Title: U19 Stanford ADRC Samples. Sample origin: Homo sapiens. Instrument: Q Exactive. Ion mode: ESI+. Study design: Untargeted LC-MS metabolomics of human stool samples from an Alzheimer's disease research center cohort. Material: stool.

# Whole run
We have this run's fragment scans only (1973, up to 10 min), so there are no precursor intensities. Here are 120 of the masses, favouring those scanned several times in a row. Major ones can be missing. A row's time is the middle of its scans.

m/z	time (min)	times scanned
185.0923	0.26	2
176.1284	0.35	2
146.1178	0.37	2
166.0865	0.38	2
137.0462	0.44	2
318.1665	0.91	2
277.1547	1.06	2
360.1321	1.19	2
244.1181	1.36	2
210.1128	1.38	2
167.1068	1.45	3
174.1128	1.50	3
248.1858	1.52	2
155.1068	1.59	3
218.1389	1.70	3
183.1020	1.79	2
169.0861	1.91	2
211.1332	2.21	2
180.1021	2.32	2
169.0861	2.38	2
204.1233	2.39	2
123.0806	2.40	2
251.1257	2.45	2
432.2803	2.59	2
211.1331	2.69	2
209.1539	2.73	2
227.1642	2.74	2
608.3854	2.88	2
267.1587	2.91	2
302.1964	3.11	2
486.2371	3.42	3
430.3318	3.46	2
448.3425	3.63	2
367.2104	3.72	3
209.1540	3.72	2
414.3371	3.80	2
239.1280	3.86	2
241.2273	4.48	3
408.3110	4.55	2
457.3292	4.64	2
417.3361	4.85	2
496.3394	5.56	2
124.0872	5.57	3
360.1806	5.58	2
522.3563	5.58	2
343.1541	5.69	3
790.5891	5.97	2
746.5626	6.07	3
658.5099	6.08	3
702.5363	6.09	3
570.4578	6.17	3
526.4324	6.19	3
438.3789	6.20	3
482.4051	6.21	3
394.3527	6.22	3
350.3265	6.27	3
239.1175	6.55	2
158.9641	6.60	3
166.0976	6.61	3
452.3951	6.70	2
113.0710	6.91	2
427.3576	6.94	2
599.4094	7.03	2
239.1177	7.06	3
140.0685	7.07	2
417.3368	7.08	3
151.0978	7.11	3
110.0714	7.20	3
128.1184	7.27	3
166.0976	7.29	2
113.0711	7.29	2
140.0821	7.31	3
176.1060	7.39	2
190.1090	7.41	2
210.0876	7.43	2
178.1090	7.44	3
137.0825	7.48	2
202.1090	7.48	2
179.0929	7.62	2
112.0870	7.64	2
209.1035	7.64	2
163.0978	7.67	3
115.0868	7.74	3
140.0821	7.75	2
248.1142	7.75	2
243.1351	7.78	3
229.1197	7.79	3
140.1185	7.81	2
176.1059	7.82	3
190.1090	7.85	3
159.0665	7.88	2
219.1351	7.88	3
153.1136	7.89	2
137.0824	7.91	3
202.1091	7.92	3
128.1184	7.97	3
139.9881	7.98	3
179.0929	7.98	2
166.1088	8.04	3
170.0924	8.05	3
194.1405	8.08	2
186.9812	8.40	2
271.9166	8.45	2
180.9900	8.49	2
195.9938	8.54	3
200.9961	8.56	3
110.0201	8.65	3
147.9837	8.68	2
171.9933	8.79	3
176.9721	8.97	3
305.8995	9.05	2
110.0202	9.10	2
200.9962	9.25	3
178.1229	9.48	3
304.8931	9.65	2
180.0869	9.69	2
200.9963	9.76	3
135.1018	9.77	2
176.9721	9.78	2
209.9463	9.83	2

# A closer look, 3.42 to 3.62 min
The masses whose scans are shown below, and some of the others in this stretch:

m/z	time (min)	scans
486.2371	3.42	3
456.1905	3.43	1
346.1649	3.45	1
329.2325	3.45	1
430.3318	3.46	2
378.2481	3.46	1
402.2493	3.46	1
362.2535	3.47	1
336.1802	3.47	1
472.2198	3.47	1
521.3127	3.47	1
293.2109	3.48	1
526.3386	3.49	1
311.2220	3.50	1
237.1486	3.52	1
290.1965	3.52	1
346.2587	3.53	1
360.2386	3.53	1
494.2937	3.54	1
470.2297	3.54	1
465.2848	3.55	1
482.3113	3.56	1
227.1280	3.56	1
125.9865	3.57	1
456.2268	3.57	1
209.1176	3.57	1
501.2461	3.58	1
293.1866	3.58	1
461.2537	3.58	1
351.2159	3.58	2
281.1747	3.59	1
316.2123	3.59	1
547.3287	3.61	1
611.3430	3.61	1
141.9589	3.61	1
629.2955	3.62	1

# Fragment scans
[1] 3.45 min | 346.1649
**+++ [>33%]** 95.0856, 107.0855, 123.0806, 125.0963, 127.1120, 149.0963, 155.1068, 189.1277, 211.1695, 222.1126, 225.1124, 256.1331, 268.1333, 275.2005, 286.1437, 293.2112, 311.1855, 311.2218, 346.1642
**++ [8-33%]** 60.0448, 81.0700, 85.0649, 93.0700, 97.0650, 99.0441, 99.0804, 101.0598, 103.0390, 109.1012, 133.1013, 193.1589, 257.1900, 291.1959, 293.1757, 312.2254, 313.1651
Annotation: Ion formula C19H24NO5+; adduct and structure open. This scan alone may not settle the call.
Fragment ions: 60.0448: C2H6NO+ | 81.0700: C6H9+ | 85.0649: C5H9O+ | 93.0700: C7H9+ | 95.0856: C7H11+ | 97.0650: C6H9O+ | 99.0441: C5H7O2+ | 99.0804: C6H11O+ | 101.0598: C5H9O2+ | 103.0390: C4H7O3+ | 107.0855: C8H11+ | 109.1012: C8H13+ | 123.0806: C8H11O+ | 125.0963: C8H13O+ | 127.1120: C8H15O+ | 133.1013: C10H13+ | 149.0963: C10H13O+ | 155.1068: C9H15O2+ | 189.1277: C13H17O+ | 193.1589: C13H21O+ | 222.1126: C12H16NO3+ | 225.1124: C12H17O4+ | 256.1331: C16H18NO2+ | 268.1333: C17H18NO2+ | 286.1437: C17H20NO3+ | 346.1642: C19H24NO5+ precursor

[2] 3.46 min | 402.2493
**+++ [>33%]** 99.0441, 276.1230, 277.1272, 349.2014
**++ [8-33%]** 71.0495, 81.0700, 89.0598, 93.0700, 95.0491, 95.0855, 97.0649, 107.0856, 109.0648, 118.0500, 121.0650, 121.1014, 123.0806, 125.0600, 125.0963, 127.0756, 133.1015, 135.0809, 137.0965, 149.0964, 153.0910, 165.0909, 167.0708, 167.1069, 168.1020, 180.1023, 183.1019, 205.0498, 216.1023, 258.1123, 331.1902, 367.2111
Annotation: Likely formula C20H32O7 ([M+NH4]+, ion C20H36NO7+).
Fragment ions: 71.0495: C4H7O+ | 81.0700: C6H9+ | 89.0598: C4H9O2+ | 93.0700: C7H9+ | 95.0491: C6H7O+ | 95.0855: C7H11+ | 97.0649: C6H9O+ | 99.0441: C5H7O2+ | 107.0856: C8H11+ | 109.0648: C7H9O+ | 121.0650: C8H9O+ | 121.1014: C9H13+ | 123.0806: C8H11O+ | 125.0600: C7H9O2+ | 125.0963: C8H13O+ | 127.0756: C7H11O2+ | 133.1015: C10H13+ | 135.0809: C9H11O+ | 137.0965: C9H13O+ | 149.0964: C10H13O+ | 153.0910: C9H13O2+ | 165.0909: C10H13O2+ | 167.0708: C9H11O3+ | 167.1069: C10H15O2+ | 168.1020: C9H14NO2+ | 180.1023: C10H14NO2+ | 183.1019: C10H15O3+ | 205.0498: C11H9O4+ | 216.1023: C13H14NO2+ | 331.1902: C20H27O4+ | 349.2014: C20H29O5+ | 367.2111: C20H31O6+

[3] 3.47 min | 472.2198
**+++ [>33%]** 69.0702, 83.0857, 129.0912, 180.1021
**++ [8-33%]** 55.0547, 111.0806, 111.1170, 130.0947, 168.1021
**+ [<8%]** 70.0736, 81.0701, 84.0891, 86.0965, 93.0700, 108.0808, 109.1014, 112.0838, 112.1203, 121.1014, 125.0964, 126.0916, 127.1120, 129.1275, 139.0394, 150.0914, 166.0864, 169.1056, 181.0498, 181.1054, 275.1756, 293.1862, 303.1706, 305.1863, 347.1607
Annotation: Low-mass fragments fit 129.0912 C7H13O2+, 111.1170 C8H15+, 111.0806 C7H11O+, 83.0857 C6H11+, 69.0702 C5H9+, 55.0547 C4H7+.

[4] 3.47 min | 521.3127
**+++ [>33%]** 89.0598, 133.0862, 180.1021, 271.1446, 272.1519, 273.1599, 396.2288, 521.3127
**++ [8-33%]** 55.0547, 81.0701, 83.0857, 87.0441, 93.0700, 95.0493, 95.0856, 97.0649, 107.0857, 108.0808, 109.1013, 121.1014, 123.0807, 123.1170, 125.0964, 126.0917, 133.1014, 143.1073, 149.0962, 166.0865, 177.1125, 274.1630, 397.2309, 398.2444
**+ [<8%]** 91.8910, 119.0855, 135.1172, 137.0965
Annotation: Low-mass fragments fit 149.0962 C10H13O+, 143.1073 C8H15O2+, 137.0965 C9H13O+, 135.1172 C10H15+, 133.1014 C10H13+, 133.0862 C6H13O3+, 126.0917 C7H12NO+, 125.0964 C8H13O+, 123.1170 C9H15+, 123.0807 C8H11O+, 121.1014 C9H13+, 119.0855 C9H11+, 109.1013 C8H13+, 108.0808 C7H10N+, 107.0857 C8H11+, 97.0649 C6H9O+, 95.0856 C7H11+, 95.0493 C6H7O+, 93.0700 C7H9+, 89.0598 C4H9O2+, 87.0441 C4H7O2+, 83.0857 C6H11+, 81.0701 C6H9+, 55.0547 C4H7+.

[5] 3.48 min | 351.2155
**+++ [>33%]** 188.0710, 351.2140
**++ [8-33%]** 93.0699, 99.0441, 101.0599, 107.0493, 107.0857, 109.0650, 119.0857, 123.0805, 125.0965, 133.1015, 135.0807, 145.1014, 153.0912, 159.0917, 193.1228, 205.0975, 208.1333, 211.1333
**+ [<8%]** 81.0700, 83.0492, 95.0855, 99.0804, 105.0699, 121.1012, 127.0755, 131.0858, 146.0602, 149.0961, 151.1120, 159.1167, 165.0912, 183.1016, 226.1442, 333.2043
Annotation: Mass differences fit H2O to 333.2043. Low-mass fragments fit 159.1167 C12H15+, 159.0917 C10H11N2+, 151.1120 C10H15O+, 145.1014 C11H13+, 135.0807 C9H11O+, 133.1015 C10H13+, 131.0858 C10H11+, 127.0755 C7H11O2+, 125.0965 C8H13O+, 123.0805 C8H11O+, 121.1012 C9H13+, 119.0857 C9H11+, 109.0650 C7H9O+, 107.0857 C8H11+, 107.0493 C7H7O+, 105.0699 C8H9+, 101.0599 C5H9O2+, 99.0804 C6H11O+, 99.0441 C5H7O2+, 95.0855 C7H11+, 93.0699 C7H9+, 83.0492 C5H7O+, 81.0700 C6H9+.

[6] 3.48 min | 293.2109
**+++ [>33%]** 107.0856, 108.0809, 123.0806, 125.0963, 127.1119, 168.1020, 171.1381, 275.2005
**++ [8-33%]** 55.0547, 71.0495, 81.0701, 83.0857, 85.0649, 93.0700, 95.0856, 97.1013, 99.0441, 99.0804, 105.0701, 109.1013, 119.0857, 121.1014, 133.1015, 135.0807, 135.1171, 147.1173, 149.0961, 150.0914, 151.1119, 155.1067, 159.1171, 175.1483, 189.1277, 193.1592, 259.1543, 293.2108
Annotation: Ion formula C18H29O3+; adduct and structure open.
Fragment ions: 55.0547: C4H7+ | 71.0495: C4H7O+ | 81.0701: C6H9+ | 83.0857: C6H11+ | 85.0649: C5H9O+ | 93.0700: C7H9+ | 95.0856: C7H11+ | 97.1013: C7H13+ | 99.0441: C5H7O2+ | 99.0804: C6H11O+ | 105.0701: C8H9+ | 107.0856: C8H11+ | 109.1013: C8H13+ | 119.0857: C9H11+ | 121.1014: C9H13+ | 123.0806: C8H11O+ | 125.0963: C8H13O+ | 127.1119: C8H15O+ | 133.1015: C10H13+ | 135.0807: C9H11O+ | 135.1171: C10H15+ | 147.1173: C11H15+ | 149.0961: C10H13O+ | 151.1119: C10H15O+ | 155.1067: C9H15O2+ | 159.1171: C12H15+ | 171.1381: C10H19O2+ | 175.1483: C13H19+ | 189.1277: C13H17O+ | 193.1592: C13H21O+ | 275.2005: C18H27O2+ | 293.2108: C18H29O3+ precursor

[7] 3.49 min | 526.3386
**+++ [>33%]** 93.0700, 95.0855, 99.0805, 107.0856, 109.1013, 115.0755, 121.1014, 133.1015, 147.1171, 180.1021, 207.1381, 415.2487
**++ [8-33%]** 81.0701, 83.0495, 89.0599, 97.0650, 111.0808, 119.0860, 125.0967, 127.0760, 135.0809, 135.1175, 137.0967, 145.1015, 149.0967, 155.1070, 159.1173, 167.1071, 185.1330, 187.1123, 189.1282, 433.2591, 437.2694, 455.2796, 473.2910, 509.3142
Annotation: Ion formula probably C28H48NO8+.
Fragment ions: 81.0701: C6H9+ | 83.0495: C5H7O+ | 93.0700: C7H9+ | 95.0855: C7H11+ | 97.0650: C6H9O+ | 99.0805: C6H11O+ | 107.0856: C8H11+ | 109.1013: C8H13+ | 111.0808: C7H11O+ | 115.0755: C6H11O2+ | 119.0860: C9H11+ | 121.1014: C9H13+ | 125.0967: C8H13O+ | 127.0760: C7H11O2+ | 133.1015: C10H13+ | 135.0809: C9H11O+ | 135.1175: C10H15+ | 137.0967: C9H13O+ | 145.1015: C11H13+ | 147.1171: C11H15+ | 149.0967: C10H13O+ | 155.1070: C9H15O2+ | 159.1173: C12H15+ | 167.1071: C10H15O2+ | 180.1021: C10H14NO2+ | 185.1330: C14H17+ | 187.1123: C13H15O+ | 189.1282: C13H17O+ | 207.1381: C13H19O2+ | 415.2487: C25H35O5+ | 433.2591: C25H37O6+ | 437.2694: C28H37O4+ | 455.2796: C28H39O5+ | 473.2910: C28H41O6+

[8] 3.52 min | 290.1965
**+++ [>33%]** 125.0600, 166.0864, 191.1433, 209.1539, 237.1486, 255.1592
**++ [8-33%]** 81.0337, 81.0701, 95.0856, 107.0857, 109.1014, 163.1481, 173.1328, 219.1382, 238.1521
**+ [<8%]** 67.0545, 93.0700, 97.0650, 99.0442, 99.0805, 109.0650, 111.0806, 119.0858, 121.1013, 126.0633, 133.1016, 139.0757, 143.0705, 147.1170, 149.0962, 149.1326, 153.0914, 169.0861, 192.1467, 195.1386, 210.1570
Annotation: Likely formula C14H24O5 ([M+NH4]+, ion C14H28NO5+).
Fragment ions: 67.0545: C5H7+ | 81.0337: C5H5O+ | 81.0701: C6H9+ | 93.0700: C7H9+ | 95.0856: C7H11+ | 97.0650: C6H9O+ | 107.0857: C8H11+ | 109.0650: C7H9O+ | 109.1014: C8H13+ | 111.0806: C7H11O+ | 119.0858: C9H11+ | 121.1013: C9H13+ | 125.0600: C7H9O2+ | 133.1016: C10H13+ | 139.0757: C8H11O2+ | 143.0705: C7H11O3+ | 147.1170: C11H15+ | 149.1326: C11H17+ | 163.1481: C12H19+ | 173.1328: C13H17+ | 191.1433: C13H19O+ | 195.1386: C12H19O2+ | 209.1539: C13H21O2+ | 219.1382: C14H19O2+ | 237.1486: C14H21O3+ | 255.1592: C14H23O4+

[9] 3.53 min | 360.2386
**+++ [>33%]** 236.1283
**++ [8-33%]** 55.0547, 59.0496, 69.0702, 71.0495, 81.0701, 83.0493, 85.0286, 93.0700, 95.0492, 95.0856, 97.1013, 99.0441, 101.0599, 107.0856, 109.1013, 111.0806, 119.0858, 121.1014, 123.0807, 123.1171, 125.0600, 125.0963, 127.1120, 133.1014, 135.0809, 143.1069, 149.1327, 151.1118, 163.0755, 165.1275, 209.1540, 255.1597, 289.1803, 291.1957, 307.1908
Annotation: Likely formula C18H30O6 ([M+NH4]+, ion C18H34NO6+).
Fragment ions: 55.0547: C4H7+ | 59.0496: C3H7O+ | 69.0702: C5H9+ | 71.0495: C4H7O+ | 81.0701: C6H9+ | 83.0493: C5H7O+ | 85.0286: C4H5O2+ | 93.0700: C7H9+ | 95.0492: C6H7O+ | 95.0856: C7H11+ | 97.1013: C7H13+ | 99.0441: C5H7O2+ | 101.0599: C5H9O2+ | 107.0856: C8H11+ | 109.1013: C8H13+ | 111.0806: C7H11O+ | 119.0858: C9H11+ | 121.1014: C9H13+ | 123.0807: C8H11O+ | 123.1171: C9H15+ | 125.0600: C7H9O2+ | 125.0963: C8H13O+ | 127.1120: C8H15O+ | 133.1014: C10H13+ | 135.0809: C9H11O+ | 143.1069: C8H15O2+ | 149.1327: C11H17+ | 151.1118: C10H15O+ | 163.0755: C10H11O2+ | 165.1275: C11H17O+ | 209.1540: C13H21O2+ | 255.1597: C14H23O4+ | 289.1803: C18H25O3+ | 307.1908: C18H27O4+

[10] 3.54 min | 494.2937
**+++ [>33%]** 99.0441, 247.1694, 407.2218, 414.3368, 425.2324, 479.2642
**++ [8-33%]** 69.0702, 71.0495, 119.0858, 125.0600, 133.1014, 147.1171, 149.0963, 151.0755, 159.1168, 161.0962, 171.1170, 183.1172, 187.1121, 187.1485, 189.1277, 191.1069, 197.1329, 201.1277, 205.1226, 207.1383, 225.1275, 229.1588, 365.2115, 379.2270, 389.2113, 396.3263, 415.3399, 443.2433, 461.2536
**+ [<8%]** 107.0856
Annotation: Ion formula probably C27H44NO5S+.
Fragment ions: 69.0702: C5H9+ | 71.0495: C4H7O+ | 99.0441: C5H7O2+ | 107.0856: C8H11+ | 119.0858: C9H11+ | 125.0600: C7H9O2+ | 133.1014: C10H13+ | 147.1171: C11H15+ | 149.0963: C10H13O+ | 151.0755: C9H11O2+ | 159.1168: C12H15+ | 161.0962: C11H13O+ | 171.1170: C13H15+ | 183.1172: C14H15+ | 187.1121: C13H15O+ | 187.1485: C14H19+ | 189.1277: C13H17O+ | 191.1069: C12H15O2+ | 197.1329: C15H17+ | 201.1277: C14H17O+ | 205.1226: C13H17O2+ | 207.1383: C13H19O2+ | 225.1275: C16H17O+ | 229.1588: C16H21O+ | 247.1694: C16H23O2+ | 365.2115: C24H29O3+ | 379.2270: C25H31O3+ | 396.3263: C27H42NO+ | 414.3368: C27H44NO2+

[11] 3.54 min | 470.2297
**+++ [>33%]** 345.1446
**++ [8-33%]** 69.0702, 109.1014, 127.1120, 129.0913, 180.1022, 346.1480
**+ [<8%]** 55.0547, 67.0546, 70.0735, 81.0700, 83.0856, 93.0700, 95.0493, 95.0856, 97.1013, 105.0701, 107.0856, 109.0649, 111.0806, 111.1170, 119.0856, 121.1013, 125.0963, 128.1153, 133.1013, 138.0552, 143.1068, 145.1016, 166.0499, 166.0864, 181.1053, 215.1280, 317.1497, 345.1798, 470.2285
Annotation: Ion formula probably C25H32N3O6+. Another ion of the same compound would help confirm this.
Fragment ions: 69.0702: C5H9+ | 83.0856: C6H11+ | 109.1014: C8H13+ | 111.0806: C7H11O+ | 125.0963: C8H13O+ | 127.1120: C8H15O+ | 129.0913: C7H13O2+ | 180.1022: C10H14NO2+ | 345.1446: C18H21N2O5+ | 470.2285: C25H32N3O6+ precursor

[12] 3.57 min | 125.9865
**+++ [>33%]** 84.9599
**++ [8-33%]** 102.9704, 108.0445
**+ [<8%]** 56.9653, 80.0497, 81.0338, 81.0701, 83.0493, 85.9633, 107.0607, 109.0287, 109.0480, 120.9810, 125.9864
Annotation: Probably not a sample metabolite as such: calcium adduct ion, CaC3H4NO2+.

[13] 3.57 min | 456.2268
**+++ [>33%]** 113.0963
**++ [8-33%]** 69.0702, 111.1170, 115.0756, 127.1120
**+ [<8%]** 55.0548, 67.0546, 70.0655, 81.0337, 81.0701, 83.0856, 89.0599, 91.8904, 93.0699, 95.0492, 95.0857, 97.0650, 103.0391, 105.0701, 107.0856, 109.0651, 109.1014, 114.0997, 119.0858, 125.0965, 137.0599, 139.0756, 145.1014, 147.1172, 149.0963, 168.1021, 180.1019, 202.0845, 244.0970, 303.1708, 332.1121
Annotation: Low-mass fragments fit 127.1120 C8H15O+, 115.0756 C6H11O2+, 113.0963 C7H13O+, 111.1170 C8H15+, 95.0857 C7H11+, 69.0702 C5H9+. Formula candidates: C19H38NO9S+ 0.20.

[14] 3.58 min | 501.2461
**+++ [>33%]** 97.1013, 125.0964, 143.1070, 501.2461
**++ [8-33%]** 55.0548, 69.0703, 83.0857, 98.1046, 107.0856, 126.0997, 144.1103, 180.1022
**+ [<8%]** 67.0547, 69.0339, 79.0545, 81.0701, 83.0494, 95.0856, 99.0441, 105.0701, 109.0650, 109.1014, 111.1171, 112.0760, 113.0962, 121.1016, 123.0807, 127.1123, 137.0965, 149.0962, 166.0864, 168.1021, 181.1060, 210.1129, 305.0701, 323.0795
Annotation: Ion formula probably C26H38NaO8+. Another ion of the same compound would help confirm this.
Fragment ions: 55.0548: C4H7+ | 69.0339: C4H5O+ | 69.0703: C5H9+ | 81.0701: C6H9+ | 83.0857: C6H11+ | 95.0856: C7H11+ | 97.1013: C7H13+ | 107.0856: C8H11+ | 109.1014: C8H13+ | 111.1171: C8H15+ | 113.0962: C7H13O+ | 125.0964: C8H13O+ | 143.1070: C8H15O2+ | 501.2461: C26H38NaO8+ precursor

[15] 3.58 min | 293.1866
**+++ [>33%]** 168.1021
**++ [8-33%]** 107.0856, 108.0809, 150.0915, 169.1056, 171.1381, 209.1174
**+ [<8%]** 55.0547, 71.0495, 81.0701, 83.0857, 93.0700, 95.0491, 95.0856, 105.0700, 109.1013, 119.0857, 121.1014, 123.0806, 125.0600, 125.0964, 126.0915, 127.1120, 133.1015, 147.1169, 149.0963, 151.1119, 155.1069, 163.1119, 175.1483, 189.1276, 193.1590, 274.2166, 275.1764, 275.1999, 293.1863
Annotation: Ion formula C16H25N2O3+; adduct and structure open. This scan alone may not settle the call.
Fragment ions: 83.0857: C6H11+ | 93.0700: C7H9+ | 95.0856: C7H11+ | 105.0700: C8H9+ | 107.0856: C8H11+ | 108.0809: C7H10N+ | 121.1014: C9H13+ | 123.0806: C8H11O+ | 125.0964: C8H13O+ | 126.0915: C7H12NO+ | 127.1120: C8H15O+ | 133.1015: C10H13+ | 150.0915: C9H12NO+ | 168.1021: C9H14NO2+ | 171.1381: C10H19O2+ | 193.1590: C13H21O+ | 209.1174: C12H17O3+ | 293.1863: C16H25N2O3+ precursor

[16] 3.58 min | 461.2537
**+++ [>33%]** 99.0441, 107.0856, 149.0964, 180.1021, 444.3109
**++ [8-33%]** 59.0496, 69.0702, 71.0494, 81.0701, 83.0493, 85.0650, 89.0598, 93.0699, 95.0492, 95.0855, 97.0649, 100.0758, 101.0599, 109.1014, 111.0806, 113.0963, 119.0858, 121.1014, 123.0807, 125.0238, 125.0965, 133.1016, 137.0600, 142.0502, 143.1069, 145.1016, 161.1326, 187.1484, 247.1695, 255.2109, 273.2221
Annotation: Ion formula C26H37O7+; adduct and structure open. This scan alone may not settle the call.
Fragment ions: 59.0496: C3H7O+ | 69.0702: C5H9+ | 71.0494: C4H7O+ | 81.0701: C6H9+ | 83.0493: C5H7O+ | 85.0650: C5H9O+ | 93.0699: C7H9+ | 95.0492: C6H7O+ | 95.0855: C7H11+ | 97.0649: C6H9O+ | 99.0441: C5H7O2+ | 101.0599: C5H9O2+ | 107.0856: C8H11+ | 109.1014: C8H13+ | 111.0806: C7H11O+ | 113.0963: C7H13O+ | 119.0858: C9H11+ | 121.1014: C9H13+ | 123.0807: C8H11O+ | 125.0238: C6H5O3+ | 125.0965: C8H13O+ | 133.1016: C10H13+ | 137.0600: C8H9O2+ | 143.1069: C8H15O2+ | 145.1016: C11H13+ | 149.0964: C10H13O+ | 161.1326: C12H17+ | 187.1484: C14H19+ | 247.1695: C16H23O2+ | 255.2109: C19H27+ | 273.2221: C19H29O+

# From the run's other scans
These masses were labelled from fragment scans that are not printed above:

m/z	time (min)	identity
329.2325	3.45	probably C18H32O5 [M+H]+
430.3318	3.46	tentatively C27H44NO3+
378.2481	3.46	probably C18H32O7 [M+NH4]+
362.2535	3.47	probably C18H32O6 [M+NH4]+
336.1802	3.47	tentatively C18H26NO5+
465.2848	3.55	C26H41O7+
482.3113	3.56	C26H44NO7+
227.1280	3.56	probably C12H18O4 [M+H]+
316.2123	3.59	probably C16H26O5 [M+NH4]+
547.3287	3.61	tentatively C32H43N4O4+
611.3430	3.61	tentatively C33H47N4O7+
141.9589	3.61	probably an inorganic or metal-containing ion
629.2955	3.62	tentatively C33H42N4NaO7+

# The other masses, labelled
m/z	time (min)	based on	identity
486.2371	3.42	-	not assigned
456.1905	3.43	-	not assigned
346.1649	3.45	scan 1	probably C19H24NO5+
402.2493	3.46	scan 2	probably C20H32O7 [M+NH4]+
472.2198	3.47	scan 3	not assigned
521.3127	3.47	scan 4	not assigned
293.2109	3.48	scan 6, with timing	probably [M+H-2H2O]+ of the molecule that gives 329.2325 (C18H32O5)
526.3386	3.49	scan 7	tentatively C28H48NO8+
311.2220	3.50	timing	probably [M+H-H2O]+ of the molecule that gives 329.2325 (C18H32O5)
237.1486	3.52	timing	probably [M+H-2H2O]+ of the molecule that gives 290.1965 (C14H24O5)
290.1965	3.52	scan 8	probably C14H24O5 [M+NH4]+
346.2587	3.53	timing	probably [M+NH4]+ of the molecule that gives 329.2325 (C18H32O5)
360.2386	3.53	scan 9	probably C18H30O6 [M+NH4]+
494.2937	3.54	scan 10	tentatively C27H44NO5S+
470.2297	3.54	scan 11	tentatively C25H32N3O6+
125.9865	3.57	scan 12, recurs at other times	probably a calcium adduct ion (perhaps background, or a peak's tail)
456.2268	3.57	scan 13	not assigned
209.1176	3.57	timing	probably [M+H-H2O]+ of the molecule that gives 227.1280 (C12H18O4)
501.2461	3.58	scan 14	tentatively C26H38NaO8+
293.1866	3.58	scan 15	probably C16H25N2O3+
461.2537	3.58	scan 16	probably C26H37O7+
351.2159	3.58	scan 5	not assigned
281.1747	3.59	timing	probably [M+H-H2O]+ of the molecule that gives 316.2123 (C16H26O5)

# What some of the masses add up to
- At 3.45 min, 4 masses probably come from one molecule, C18H32O5: 329.2325 [M+H]+, 346.2587 [M+NH4]+, 311.2220 [M+H-H2O]+ and 293.2109 [M+H-2H2O]+.
- At 3.52 min, 2 masses probably come from one molecule, C14H24O5: 290.1965 [M+NH4]+ and 237.1486 [M+H-2H2O]+.
- At 3.56 min, 2 masses probably come from one molecule, C12H18O4: 227.1280 [M+H]+ and 209.1176 [M+H-H2O]+.
- At 3.59 min, 2 masses probably come from one molecule, C16H26O5: 316.2123 [M+NH4]+ and 281.1747 [M+H-H2O]+.